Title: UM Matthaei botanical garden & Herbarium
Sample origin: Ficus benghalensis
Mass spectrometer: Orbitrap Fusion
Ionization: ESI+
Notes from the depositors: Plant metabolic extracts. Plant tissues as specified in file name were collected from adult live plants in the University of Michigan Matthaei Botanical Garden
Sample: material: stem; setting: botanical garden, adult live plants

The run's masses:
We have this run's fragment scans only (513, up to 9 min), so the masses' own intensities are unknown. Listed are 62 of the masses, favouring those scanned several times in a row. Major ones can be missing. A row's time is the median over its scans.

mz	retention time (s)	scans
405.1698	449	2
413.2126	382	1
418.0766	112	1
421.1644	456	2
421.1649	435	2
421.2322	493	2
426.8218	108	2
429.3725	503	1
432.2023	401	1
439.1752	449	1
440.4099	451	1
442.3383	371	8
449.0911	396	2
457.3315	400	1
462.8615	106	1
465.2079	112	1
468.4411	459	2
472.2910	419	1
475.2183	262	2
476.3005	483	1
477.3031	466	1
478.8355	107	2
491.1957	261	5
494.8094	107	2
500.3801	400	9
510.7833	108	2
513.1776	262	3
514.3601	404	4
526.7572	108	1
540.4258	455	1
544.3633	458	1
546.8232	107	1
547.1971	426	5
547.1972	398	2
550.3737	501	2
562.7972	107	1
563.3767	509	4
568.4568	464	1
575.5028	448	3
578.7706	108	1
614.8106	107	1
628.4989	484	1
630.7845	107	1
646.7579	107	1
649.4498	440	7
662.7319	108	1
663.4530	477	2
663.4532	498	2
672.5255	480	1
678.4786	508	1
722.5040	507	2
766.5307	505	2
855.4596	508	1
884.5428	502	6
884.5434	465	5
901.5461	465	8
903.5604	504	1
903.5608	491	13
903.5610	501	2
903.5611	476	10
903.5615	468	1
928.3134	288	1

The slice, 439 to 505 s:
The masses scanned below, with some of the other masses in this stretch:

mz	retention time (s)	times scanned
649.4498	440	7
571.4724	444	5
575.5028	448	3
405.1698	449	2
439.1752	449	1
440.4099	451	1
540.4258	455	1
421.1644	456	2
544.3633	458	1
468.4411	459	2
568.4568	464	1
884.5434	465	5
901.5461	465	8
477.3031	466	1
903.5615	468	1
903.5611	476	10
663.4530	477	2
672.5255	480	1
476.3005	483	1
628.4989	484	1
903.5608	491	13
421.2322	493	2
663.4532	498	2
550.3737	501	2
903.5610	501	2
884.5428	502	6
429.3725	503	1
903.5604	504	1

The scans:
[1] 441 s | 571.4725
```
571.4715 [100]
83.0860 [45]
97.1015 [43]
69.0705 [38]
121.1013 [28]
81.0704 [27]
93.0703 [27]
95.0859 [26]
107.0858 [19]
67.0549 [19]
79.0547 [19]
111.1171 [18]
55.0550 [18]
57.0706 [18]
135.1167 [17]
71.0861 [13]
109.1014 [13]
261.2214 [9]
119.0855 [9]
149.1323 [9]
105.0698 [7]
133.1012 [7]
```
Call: The ion is C37H63O4+. Likely class: Glycerolipids.

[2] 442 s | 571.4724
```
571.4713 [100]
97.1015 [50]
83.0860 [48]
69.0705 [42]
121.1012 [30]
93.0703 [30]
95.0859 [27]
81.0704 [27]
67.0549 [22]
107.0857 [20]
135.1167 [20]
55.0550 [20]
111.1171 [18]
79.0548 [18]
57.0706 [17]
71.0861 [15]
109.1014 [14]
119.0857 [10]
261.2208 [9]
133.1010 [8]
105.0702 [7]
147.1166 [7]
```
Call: The ion is C37H63O4+. Likely class: Glycerolipids.

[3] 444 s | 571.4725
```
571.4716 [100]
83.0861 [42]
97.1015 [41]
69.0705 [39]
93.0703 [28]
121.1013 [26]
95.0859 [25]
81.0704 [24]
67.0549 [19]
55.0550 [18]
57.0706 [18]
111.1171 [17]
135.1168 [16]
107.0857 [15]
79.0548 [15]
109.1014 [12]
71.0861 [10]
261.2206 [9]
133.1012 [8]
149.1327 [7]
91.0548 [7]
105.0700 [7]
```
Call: The ion is C37H63O4+. Likely class: Glycerolipids.

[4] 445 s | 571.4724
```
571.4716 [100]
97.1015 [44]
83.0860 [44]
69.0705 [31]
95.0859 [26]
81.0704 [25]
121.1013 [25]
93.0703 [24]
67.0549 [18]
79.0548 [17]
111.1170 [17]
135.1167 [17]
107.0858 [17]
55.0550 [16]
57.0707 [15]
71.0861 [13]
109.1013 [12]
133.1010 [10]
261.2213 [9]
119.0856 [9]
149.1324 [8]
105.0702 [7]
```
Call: The ion is C37H63O4+. Likely class: Glycerolipids.

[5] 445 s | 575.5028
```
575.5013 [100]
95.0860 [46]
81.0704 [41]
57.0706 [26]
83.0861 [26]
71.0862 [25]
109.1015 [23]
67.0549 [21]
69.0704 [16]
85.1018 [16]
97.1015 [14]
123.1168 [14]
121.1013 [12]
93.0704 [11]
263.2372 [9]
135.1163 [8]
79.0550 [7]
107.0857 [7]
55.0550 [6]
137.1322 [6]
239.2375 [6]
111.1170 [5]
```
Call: C37H67O4+; most likely C37H68O5 as [M+H-H2O]+. No structure assigned. Likely class: Glycerolipids.

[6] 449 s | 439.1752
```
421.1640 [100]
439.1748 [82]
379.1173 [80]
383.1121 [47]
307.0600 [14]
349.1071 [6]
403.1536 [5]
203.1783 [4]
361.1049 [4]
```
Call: C25H27O7+; most likely C25H26O7 as [M+H]+. No structure assigned. Likely class: Isoflavonoids.

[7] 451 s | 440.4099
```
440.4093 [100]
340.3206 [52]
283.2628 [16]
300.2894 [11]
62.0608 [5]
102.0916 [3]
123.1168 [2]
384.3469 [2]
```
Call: C27H54NO3+; most likely C27H53NO3 as [M+H]+. No structure assigned. Likely class: Fatty Acyls.
Structure candidates for C27H53NO3 [M+H]+, most likely first:
CCCCCCCCCCCCCCCC(=O)OCCN1C(C)(C)CC(O)CC1(C)C (in silico): 0.20
something else: 0.80

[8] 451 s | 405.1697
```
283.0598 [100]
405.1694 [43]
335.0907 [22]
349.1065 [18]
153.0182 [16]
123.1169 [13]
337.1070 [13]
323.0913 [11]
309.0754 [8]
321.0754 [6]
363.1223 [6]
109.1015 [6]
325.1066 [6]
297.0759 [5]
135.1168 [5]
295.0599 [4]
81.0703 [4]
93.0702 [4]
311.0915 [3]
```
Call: The ion is C25H25O5+. Likely class: Isoflavonoids.

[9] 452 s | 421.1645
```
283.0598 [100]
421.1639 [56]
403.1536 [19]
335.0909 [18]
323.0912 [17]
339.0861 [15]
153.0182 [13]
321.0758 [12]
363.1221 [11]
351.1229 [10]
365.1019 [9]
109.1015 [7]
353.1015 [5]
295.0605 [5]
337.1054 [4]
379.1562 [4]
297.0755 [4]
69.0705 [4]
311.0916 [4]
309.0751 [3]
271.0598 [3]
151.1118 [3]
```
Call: The ion is C25H25O6+.

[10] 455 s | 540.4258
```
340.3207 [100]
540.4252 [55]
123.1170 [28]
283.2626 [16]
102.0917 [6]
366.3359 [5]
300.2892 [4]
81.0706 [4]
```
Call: The ion is C31H58NO6+. Likely class: Fatty Acyls.

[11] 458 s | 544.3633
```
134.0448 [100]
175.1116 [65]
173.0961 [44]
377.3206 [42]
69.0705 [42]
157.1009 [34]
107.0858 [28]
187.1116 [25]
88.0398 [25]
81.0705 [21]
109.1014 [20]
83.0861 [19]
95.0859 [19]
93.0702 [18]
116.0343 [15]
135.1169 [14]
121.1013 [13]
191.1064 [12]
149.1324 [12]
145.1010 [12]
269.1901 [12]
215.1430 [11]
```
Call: C32H50NO6+; most likely C32H49NO6 as [M+H]+. No structure assigned.

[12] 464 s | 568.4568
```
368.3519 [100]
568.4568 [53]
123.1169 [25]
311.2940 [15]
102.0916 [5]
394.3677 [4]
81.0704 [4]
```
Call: The ion is C33H62NO6+. Likely class: Fatty Acyls.

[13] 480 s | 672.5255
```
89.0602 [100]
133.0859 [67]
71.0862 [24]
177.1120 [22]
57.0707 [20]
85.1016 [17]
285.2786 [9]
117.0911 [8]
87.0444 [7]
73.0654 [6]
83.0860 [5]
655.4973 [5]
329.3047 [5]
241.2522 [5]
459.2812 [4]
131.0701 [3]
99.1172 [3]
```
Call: [M+NH4]+ of C34H70O11; a weak lead is CCCCCCCCCCCCCCOCCOCCOCCOCCOCCOCCOCCOCCOCCOCCO or something close to it. Likely class: Organooxygen compounds.

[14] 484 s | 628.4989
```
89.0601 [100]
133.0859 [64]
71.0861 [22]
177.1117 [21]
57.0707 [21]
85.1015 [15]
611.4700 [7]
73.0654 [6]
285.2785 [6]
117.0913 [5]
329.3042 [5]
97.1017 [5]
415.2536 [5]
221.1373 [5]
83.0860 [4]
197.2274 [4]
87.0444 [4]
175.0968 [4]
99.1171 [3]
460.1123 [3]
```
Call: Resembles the [M+NH4]+ spectrum of Polidocanol (CCCCCCCCCCCCOCCOCCOCCOCCOCCOCCOCCOCCOCCO, m/z 600.4681); the precursor differs by +C2H4. That gives C32H66O10 ([M+NH4]+). Reads as C2H4 more (chain two carbons longer, or two methyls).

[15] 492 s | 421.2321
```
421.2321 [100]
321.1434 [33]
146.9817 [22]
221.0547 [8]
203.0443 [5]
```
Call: C18H39NaO7P+; most likely C18H39O7P as [M+Na]+. No structure assigned. Likely class: Organic phosphoric acids and derivatives.
Structure candidates for C18H39O7P [M+Na]+, most likely first:
Tri(butoxyethyl)phosphate, CCCCOCCOP(=O)(OCCOCCCC)OCCOCCCC: 0.17
something else: 0.83

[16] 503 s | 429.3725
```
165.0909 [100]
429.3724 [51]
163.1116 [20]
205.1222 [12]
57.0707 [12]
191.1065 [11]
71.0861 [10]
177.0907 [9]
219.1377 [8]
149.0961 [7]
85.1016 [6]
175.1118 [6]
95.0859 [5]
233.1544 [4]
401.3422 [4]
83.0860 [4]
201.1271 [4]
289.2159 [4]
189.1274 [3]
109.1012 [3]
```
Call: The ion is C29H49O2+. Likely class: Prenol lipids.

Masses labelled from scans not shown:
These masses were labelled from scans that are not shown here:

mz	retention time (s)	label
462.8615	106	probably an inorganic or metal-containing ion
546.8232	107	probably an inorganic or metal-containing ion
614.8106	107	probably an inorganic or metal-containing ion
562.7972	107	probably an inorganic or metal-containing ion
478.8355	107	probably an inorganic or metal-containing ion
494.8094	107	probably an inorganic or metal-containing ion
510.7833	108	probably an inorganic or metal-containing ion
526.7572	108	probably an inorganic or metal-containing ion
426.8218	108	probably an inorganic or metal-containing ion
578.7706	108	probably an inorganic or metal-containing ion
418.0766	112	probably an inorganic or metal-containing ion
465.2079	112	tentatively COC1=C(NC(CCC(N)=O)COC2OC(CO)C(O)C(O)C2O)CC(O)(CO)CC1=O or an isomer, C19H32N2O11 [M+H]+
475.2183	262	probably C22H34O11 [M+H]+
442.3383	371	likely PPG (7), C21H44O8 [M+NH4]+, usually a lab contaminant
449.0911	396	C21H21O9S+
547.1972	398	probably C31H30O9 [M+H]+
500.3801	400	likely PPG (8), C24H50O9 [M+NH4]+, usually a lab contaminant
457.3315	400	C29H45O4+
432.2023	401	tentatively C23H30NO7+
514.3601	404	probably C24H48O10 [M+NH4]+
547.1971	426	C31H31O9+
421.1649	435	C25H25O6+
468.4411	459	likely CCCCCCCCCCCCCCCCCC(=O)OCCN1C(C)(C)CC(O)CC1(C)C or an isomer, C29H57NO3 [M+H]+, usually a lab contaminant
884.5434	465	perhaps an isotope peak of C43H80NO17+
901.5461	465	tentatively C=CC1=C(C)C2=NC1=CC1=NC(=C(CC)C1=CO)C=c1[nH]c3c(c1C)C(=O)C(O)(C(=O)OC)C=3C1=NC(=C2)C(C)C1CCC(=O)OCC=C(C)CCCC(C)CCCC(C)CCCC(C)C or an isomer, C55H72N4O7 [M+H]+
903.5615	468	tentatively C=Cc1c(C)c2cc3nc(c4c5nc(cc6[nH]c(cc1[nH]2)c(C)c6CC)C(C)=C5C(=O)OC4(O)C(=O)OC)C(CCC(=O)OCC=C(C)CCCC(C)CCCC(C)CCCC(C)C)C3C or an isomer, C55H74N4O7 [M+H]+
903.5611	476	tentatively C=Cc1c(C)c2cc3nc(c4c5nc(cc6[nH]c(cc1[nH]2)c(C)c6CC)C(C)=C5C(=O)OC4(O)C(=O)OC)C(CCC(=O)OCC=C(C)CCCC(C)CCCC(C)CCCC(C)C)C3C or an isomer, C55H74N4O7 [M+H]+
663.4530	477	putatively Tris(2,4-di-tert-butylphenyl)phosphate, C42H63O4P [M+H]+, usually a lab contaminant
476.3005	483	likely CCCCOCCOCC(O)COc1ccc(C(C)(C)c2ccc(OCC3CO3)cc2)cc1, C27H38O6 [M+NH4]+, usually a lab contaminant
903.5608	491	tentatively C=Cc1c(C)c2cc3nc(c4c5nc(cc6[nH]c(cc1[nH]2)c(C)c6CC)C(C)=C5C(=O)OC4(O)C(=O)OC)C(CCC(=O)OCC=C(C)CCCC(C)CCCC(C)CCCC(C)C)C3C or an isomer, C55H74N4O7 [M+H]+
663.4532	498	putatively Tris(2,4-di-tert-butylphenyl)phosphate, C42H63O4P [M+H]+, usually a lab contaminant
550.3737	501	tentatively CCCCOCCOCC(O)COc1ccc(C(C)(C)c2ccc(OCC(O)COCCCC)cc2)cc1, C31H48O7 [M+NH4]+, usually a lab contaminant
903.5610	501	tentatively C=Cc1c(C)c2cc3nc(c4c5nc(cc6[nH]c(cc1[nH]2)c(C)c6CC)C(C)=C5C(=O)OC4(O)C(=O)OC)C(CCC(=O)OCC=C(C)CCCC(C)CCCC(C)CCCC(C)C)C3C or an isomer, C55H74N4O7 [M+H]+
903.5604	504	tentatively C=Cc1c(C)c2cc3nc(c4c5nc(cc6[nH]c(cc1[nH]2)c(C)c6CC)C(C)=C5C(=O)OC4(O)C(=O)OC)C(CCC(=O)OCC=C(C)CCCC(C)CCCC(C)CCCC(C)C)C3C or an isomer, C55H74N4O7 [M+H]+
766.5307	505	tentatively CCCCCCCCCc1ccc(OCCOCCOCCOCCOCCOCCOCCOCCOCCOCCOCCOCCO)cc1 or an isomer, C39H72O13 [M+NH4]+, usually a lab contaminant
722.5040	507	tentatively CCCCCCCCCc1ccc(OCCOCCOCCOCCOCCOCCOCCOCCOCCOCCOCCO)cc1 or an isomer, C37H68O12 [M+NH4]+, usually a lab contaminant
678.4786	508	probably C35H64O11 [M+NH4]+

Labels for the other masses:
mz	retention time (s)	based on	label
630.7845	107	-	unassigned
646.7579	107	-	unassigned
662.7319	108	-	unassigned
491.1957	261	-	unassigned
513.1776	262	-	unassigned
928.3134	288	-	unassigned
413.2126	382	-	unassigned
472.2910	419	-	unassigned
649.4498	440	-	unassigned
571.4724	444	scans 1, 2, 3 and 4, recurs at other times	C37H63O4+ (perhaps background, or a peak's tail)
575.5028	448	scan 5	probably C37H68O5 [M+H-H2O]+
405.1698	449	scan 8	C25H25O5+
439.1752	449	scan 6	probably C25H26O7 [M+H]+
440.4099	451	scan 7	probably C27H53NO3 [M+H]+
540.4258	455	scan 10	C31H58NO6+
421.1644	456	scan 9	C25H25O6+
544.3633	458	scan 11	probably C32H49NO6 [M+H]+
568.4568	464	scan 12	C33H62NO6+
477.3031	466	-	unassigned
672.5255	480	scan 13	tentatively CCCCCCCCCCCCCCOCCOCCOCCOCCOCCOCCOCCOCCOCCOCCO or an isomer, C34H70O11 [M+NH4]+, usually a lab contaminant
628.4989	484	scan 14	probably C32H66O10 [M+NH4]+
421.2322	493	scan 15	probably C18H39O7P [M+Na]+
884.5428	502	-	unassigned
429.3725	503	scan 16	C29H49O2+
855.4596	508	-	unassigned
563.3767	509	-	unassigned